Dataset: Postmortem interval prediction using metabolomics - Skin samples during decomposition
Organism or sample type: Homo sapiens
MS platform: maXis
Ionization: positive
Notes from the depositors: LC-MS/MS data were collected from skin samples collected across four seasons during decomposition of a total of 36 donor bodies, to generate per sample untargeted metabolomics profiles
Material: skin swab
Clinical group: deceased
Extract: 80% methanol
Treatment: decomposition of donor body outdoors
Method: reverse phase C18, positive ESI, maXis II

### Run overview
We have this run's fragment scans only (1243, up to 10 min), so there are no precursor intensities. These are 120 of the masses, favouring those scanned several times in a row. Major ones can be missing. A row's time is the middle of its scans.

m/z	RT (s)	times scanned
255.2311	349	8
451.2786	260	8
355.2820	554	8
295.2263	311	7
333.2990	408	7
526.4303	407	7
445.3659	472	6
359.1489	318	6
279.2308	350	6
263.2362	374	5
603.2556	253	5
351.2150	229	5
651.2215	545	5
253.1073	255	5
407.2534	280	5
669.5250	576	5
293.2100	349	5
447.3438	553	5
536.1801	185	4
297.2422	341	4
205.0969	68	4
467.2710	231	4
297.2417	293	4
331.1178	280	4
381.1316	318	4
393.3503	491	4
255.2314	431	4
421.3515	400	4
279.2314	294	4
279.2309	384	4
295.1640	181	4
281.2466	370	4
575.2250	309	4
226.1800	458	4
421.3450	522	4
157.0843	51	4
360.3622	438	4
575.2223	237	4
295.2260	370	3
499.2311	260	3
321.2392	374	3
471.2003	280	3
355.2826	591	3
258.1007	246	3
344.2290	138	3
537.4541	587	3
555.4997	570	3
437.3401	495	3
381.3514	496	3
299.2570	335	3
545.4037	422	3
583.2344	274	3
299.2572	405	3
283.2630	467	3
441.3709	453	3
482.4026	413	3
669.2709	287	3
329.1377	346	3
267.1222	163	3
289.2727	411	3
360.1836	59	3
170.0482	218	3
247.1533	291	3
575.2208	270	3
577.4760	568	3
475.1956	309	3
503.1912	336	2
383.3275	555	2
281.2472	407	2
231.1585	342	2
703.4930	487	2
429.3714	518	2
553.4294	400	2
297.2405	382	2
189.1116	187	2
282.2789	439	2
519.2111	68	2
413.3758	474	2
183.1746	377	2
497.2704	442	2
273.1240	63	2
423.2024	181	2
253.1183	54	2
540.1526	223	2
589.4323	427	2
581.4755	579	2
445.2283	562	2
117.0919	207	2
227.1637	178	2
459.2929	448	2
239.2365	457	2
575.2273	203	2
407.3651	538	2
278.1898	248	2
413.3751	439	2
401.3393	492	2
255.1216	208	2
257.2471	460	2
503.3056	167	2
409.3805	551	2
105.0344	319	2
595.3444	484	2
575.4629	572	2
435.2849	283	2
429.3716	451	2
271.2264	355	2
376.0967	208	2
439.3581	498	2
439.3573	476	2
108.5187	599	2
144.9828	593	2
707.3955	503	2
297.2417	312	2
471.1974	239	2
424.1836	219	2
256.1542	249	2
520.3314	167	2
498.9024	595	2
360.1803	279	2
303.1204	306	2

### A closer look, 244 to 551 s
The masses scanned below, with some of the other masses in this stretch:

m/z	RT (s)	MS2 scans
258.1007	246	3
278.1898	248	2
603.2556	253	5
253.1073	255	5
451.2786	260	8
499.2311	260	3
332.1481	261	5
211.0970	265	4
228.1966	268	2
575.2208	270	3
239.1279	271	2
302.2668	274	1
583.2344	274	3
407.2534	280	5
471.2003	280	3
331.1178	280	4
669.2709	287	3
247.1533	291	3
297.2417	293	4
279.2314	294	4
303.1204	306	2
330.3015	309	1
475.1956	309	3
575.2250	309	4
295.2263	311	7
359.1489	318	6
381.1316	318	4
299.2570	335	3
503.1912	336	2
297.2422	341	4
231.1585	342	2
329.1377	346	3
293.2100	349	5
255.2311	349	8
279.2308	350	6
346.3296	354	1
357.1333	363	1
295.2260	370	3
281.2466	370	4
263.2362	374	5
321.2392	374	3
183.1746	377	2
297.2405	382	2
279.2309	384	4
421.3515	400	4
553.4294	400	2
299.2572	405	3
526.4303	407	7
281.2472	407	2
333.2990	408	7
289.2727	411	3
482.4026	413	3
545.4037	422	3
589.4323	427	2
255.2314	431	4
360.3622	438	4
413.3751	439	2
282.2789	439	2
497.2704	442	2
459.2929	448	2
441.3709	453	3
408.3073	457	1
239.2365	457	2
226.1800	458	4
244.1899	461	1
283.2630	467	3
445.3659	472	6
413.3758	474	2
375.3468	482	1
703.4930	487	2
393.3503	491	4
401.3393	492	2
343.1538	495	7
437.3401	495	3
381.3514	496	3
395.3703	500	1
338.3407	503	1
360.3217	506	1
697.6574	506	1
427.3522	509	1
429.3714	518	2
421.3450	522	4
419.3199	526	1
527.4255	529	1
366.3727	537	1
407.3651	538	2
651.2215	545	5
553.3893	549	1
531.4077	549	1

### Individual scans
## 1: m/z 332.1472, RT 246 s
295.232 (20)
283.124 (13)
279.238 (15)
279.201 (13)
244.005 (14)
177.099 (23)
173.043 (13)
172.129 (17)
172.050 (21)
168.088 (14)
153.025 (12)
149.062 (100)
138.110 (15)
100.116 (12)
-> Composition C18H22NO5+; not identified further. This scan alone may not settle the call. Some main peaks are unassigned, so the spectrum may be mixed.

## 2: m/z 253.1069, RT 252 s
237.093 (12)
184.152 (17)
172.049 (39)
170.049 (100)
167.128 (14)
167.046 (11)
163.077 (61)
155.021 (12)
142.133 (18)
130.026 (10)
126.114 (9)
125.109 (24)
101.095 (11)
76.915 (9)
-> Composition C13H17O5+; not identified further. This scan alone may not settle the call. Some main peaks are unassigned, so the spectrum may be mixed.

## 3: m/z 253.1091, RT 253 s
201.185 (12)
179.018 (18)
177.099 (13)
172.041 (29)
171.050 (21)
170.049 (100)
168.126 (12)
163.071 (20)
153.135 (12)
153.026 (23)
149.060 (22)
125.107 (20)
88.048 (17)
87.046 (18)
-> Best ion formula, uncertain: C13H17O5+. This scan alone may not settle the call. Some main peaks are unassigned, so the spectrum may be mixed.

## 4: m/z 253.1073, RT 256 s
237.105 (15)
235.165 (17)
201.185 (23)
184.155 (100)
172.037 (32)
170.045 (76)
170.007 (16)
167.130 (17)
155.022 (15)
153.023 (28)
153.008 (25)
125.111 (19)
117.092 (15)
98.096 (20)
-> Best ion formula, uncertain: C13H17O5+. This scan alone may not settle the call. Some main peaks are unassigned, so the spectrum may be mixed.

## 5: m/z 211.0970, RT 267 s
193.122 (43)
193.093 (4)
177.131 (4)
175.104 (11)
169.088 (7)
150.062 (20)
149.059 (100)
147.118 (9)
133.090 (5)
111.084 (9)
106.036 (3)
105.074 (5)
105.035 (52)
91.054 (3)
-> Tentatively 2-(2-Hydroxyethoxy)ethyl benzoate, O=C(OCCOCCO)c1ccccc1 (C11H14O4, [M+H]+). Class: Benzene and substituted derivatives. This scan alone may not settle the call.
Possible structures for C11H14O4 [M+H]+ (probability):
- 2-(2-Hydroxyethoxy)ethyl benzoate, O=C(OCCOCCO)c1ccccc1 (50%)
- other (50%)

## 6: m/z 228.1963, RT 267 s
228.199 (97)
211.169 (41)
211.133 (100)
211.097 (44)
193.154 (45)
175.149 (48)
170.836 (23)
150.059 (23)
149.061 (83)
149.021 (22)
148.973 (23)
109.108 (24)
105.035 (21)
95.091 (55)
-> Neutral losses: NH3 to 211.169.

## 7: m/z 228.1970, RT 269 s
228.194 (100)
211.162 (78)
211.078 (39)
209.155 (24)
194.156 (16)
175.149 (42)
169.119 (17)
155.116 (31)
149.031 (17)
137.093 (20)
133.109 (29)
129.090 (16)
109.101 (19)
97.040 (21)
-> No annotation.

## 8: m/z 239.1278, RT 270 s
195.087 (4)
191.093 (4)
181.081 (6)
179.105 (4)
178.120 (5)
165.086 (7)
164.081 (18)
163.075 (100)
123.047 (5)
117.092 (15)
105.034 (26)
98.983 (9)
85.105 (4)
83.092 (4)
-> Likely formula C13H18O4 ([M+H]+, ion C13H19O4+). Class: Benzene and substituted derivatives. This scan alone may not settle the call.
Possible structures for C13H18O4 [M+H]+ (probability):
- 1-(2-hydroxypropoxy)propan-2-yl benzoate, CC(O)COCC(C)OC(=O)c1ccccc1 (17%)
- 1-(1-hydroxypropan-2-yloxy)propan-2-yl benzoate, CC(CO)OCC(C)OC(=O)c1ccccc1 (8%)
- 2-(2-hydroxypropoxy)propyl benzoate, CC(O)COC(C)COC(=O)c1ccccc1 (8%)
- 3-(3-hydroxypropoxy)propyl benzoate, O=C(OCCCOCCCO)c1ccccc1 (5%)
- 2-(1-hydroxypropan-2-yloxy)propyl benzoate, CC(CO)OC(C)COC(=O)c1ccccc1 (4%)
- other (58%)

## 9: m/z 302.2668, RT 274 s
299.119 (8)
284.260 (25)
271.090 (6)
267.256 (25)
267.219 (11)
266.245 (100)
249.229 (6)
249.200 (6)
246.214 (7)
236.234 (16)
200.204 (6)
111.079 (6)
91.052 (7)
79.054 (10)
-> Neutral losses: 2 H2O to 266.245.

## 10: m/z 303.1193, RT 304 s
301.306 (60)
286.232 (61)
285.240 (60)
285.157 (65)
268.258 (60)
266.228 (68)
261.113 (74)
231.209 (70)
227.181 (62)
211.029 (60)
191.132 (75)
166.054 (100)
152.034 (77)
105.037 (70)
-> Unassigned.

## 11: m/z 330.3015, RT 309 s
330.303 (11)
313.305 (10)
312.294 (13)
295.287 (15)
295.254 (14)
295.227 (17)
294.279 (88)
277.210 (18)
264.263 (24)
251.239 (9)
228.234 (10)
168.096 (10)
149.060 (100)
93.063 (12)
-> Neutral losses: H2O to 312.294, 2 H2O to 294.279. Best ion formula, uncertain: C19H40NO3+.

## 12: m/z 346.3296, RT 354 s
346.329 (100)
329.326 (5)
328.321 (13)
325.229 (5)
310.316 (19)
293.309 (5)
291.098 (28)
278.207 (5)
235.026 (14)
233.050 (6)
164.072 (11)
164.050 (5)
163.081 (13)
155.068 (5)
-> Neutral losses: H2O to 328.321.

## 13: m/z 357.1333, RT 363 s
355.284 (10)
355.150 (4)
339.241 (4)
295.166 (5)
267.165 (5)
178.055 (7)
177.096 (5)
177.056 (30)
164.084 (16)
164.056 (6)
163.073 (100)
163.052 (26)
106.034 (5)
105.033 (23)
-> Assigned ions: 177.056 C10H9O3+, 105.033 C7H5O+. Best ion formula, uncertain: C20H21O6+. Some main peaks are unassigned, so the spectrum may be mixed.

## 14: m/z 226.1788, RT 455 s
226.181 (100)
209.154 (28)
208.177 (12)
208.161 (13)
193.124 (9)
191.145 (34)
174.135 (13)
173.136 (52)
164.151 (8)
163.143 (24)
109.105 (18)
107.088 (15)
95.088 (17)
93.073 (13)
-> Neutral losses: NH3 to 209.154. Best ion formula, uncertain: C13H24NO2+. Some main peaks are unassigned, so the spectrum may be mixed.

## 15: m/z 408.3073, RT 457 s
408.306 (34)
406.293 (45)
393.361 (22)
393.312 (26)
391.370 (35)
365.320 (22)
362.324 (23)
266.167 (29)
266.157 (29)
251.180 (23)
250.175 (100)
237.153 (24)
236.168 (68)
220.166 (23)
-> No annotation.

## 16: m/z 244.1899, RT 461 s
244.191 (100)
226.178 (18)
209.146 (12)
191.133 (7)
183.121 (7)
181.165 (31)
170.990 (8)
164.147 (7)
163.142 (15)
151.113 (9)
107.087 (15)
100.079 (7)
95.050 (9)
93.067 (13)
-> Assigned product ions: 226.178 C13H24NO2+, 107.087 C8H11+, 95.050 C6H7O+. Best ion formula, uncertain: C13H26NO3+.

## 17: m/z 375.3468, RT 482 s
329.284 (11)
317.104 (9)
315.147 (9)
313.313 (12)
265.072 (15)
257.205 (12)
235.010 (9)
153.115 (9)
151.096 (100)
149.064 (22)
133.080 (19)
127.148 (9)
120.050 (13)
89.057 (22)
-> Tentatively 2-[2-(2-hexadecoxyethoxy)ethoxy]ethanol, CCCCCCCCCCCCCCCCOCCOCCOCCO or a related isomer (C22H46O4, [M+H]+).

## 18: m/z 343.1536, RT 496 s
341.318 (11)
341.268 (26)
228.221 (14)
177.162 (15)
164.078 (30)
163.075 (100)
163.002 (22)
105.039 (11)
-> Tentatively Di(propylene glycol) dibenzoate, CC(COCC(C)OC(=O)c1ccccc1)OC(=O)c1ccccc1 (C20H22O5, [M+H]+).
Possible structures for C20H22O5 [M+H]+ (probability):
- Di(propylene glycol) dibenzoate, CC(COCC(C)OC(=O)c1ccccc1)OC(=O)c1ccccc1 (70%)
- other (30%)

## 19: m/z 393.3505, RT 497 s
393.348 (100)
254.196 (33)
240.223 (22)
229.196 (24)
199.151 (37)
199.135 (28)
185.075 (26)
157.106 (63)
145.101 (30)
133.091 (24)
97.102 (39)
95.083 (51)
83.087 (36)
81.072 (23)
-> Low-mass fragments fit 97.102 C7H13+, 83.087 C6H11+.

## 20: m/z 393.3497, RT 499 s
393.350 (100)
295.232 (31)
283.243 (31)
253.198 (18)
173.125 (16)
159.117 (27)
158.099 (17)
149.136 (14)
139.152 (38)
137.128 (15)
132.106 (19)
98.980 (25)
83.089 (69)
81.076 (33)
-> Low-mass fragments fit 159.117 C12H15+.

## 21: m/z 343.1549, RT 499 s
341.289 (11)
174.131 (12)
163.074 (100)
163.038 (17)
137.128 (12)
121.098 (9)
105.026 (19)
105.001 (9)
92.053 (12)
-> Likely Di(propylene glycol) dibenzoate, CC(COCC(C)OC(=O)c1ccccc1)OC(=O)c1ccccc1 (C20H22O5, [M+H]+). This scan alone may not settle the call.
Possible structures for C20H22O5 [M+H]+ (probability):
- Di(propylene glycol) dibenzoate, CC(COCC(C)OC(=O)c1ccccc1)OC(=O)c1ccccc1 (75%)
- 3-(3-benzoyloxypropoxy)propyl benzoate, O=C(OCCCOCCCOC(=O)c1ccccc1)c1ccccc1 (5%)
- 2-(2-benzoyloxypropoxy)propyl benzoate, CC(COC(=O)c1ccccc1)OCC(C)OC(=O)c1ccccc1 (5%)
- other (15%)

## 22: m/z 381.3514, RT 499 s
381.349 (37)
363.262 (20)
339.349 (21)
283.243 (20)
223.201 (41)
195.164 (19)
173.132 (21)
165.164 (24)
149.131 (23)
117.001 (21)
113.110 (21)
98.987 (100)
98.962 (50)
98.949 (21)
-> Best ion formula, uncertain: C28H45+. This scan alone may not settle the call. Some main peaks are unassigned, so the spectrum may be mixed.

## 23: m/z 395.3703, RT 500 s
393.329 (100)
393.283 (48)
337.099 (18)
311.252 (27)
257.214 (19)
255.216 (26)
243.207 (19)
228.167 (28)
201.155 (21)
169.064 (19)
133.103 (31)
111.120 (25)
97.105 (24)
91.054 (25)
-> Best ion formula, uncertain: C29H47+. This scan alone may not settle the call. Some main peaks are unassigned, so the spectrum may be mixed.

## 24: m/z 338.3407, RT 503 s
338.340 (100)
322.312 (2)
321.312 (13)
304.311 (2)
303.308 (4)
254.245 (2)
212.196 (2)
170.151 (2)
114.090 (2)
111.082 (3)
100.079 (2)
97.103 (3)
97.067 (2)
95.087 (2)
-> Probably FA 22:1 amide, C22H43NO, as [M+H]+.

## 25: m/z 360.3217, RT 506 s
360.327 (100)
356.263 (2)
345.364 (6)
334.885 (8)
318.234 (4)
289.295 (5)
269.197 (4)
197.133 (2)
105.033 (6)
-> Appears at about the same time as scan 24, and together they fit one molecule, C22H43NO, as [M+H]+ there and [M+Na]+ here. The ion is then C22H43NNaO+.

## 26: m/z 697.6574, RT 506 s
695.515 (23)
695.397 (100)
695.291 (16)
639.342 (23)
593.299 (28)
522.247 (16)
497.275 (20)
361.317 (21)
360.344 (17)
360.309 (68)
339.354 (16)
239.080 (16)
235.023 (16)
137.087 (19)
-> Best ion formula, uncertain: C44H86N2NaO2+. This ion alone may not settle the call. Some main peaks are unassigned, so the spectrum may be mixed.

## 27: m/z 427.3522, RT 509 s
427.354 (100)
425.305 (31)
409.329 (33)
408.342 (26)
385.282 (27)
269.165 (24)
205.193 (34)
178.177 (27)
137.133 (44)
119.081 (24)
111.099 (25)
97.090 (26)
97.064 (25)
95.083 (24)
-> Best ion formula, uncertain: C29H47O2+. This scan alone may not settle the call. Some main peaks are unassigned, so the spectrum may be mixed.

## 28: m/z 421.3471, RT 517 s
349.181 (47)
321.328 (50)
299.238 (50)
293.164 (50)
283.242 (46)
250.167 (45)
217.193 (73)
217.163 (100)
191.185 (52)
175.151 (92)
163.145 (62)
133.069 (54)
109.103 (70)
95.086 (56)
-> Composition C30H45O+; not identified further. This scan alone may not settle the call.

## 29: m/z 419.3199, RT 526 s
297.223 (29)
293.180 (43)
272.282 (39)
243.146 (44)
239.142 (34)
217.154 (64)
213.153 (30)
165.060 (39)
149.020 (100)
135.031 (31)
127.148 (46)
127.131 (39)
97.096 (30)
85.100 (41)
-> Low-mass fragments fit 127.148 C9H19+, 85.100 C6H13+.

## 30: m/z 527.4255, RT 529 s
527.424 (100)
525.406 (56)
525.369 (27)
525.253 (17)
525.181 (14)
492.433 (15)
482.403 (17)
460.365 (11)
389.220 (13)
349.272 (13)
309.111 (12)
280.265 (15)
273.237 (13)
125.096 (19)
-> Neutral losses: CH3NO to 482.403.

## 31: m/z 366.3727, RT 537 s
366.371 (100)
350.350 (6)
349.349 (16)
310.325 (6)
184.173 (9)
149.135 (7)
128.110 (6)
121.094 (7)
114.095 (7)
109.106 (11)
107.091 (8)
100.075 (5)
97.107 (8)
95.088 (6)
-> Neutral losses: NH3 to 349.349. Best ion formula, uncertain: C24H48NO+.

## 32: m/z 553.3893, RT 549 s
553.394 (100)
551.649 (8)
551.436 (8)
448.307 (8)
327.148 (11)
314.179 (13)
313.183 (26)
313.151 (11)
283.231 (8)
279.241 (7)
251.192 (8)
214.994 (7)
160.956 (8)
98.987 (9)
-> Composition C30H58NaO5S+; not identified further. This ion alone may not settle the call.

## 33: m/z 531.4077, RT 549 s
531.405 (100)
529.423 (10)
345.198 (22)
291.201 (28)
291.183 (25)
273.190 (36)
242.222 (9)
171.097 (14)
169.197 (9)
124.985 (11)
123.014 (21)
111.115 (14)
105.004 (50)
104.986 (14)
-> Assigned ions: 291.201 C15H31O3S+, 273.190 C15H29O2S+, 169.197 C12H25+. Composition C30H59O5S+; not identified further. Some main peaks are unassigned, so the spectrum may be mixed.

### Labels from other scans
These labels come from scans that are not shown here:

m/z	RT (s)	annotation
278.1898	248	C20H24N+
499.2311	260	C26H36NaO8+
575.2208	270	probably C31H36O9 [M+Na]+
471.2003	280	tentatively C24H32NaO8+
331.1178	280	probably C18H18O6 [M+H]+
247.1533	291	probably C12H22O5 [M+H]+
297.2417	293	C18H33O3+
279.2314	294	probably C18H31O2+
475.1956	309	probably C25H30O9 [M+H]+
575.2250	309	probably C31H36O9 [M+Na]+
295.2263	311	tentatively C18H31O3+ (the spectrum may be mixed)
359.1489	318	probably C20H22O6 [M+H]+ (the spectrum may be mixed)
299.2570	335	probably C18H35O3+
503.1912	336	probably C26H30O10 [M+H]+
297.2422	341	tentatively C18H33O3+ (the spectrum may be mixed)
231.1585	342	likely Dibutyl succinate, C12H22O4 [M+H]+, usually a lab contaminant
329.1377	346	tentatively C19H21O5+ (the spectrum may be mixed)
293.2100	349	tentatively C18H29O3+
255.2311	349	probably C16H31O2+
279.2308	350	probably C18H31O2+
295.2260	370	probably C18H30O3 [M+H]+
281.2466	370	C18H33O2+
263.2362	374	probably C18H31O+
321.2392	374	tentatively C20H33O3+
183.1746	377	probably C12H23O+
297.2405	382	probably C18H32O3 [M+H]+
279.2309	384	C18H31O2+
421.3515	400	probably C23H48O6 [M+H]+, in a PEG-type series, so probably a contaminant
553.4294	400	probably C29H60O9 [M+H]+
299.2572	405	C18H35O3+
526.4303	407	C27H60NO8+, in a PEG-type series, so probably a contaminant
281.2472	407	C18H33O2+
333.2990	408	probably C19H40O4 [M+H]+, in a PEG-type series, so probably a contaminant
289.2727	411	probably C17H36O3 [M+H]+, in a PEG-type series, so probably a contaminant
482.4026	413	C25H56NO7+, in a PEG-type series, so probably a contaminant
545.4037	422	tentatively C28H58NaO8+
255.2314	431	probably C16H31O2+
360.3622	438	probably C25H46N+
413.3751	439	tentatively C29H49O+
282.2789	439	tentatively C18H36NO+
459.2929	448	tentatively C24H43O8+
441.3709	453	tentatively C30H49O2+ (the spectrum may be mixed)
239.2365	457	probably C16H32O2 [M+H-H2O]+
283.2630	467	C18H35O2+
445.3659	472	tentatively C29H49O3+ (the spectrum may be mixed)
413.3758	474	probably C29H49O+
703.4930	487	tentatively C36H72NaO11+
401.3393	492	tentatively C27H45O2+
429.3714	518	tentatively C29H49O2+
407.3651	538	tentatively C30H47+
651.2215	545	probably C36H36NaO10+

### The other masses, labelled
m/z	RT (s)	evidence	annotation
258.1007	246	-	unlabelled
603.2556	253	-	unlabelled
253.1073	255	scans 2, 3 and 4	probably C13H17O5+ (the spectrum may be mixed)
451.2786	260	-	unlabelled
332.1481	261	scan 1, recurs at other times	probably C18H22NO5+ (the spectrum may be mixed) (perhaps background, or a peak's tail)
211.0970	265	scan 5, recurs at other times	tentatively 2-(2-Hydroxyethoxy)ethyl benzoate, C11H14O4 [M+H]+, usually a lab contaminant (perhaps background, or a peak's tail)
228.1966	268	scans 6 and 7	unlabelled
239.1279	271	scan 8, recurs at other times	probably C13H18O4 [M+H]+ (perhaps background, or a peak's tail)
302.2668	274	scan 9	unlabelled
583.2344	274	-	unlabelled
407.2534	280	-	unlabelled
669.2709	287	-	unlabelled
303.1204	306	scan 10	unlabelled
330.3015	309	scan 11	tentatively C19H40NO3+
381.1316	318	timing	probably [M+Na]+ of the molecule that gives 359.1489 (C20H22O6)
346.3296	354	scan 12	unlabelled
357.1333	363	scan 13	tentatively C20H21O6+ (the spectrum may be mixed)
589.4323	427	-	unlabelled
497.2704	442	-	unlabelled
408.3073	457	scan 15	unlabelled
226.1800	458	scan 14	tentatively C13H24NO2+ (the spectrum may be mixed)
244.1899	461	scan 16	tentatively C13H26NO3+
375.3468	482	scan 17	tentatively 2-[2-(2-hexadecoxyethoxy)ethoxy]ethanol or an isomer, C22H46O4 [M+H]+, usually a lab contaminant
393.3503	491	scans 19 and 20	unlabelled
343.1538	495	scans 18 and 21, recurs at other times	likely Di(propylene glycol) dibenzoate, C20H22O5 [M+H]+, usually a lab contaminant (perhaps background, or a peak's tail)
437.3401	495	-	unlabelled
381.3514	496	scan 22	tentatively C28H45+ (the spectrum may be mixed)
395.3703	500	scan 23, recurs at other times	tentatively C29H47+ (the spectrum may be mixed) (perhaps background, or a peak's tail)
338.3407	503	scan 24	likely FA 22:1 amide, C22H43NO [M+H]+, usually a lab contaminant
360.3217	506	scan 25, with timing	probably [M+Na]+ of the molecule that gives 338.3407 (likely FA 22:1 amide), usually a lab contaminant
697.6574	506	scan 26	tentatively C44H86N2NaO2+ (the spectrum may be mixed)
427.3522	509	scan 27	tentatively C29H47O2+ (the spectrum may be mixed)
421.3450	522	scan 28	probably C30H45O+
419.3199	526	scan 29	unlabelled
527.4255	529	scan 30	unlabelled
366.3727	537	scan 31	tentatively C24H48NO+
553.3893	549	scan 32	probably C30H58NaO5S+
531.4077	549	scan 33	probably C30H59O5S+ (the spectrum may be mixed)

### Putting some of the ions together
- At 318 s, 2 masses probably come from one molecule, C20H22O6: 359.1489 [M+H]+ and 381.1316 [M+Na]+.
- At 503 s, 2 masses probably come from one molecule, likely FA 22:1 amide (C22H43NO), usually a lab contaminant: 338.3407 [M+H]+ and 360.3217 [M+Na]+.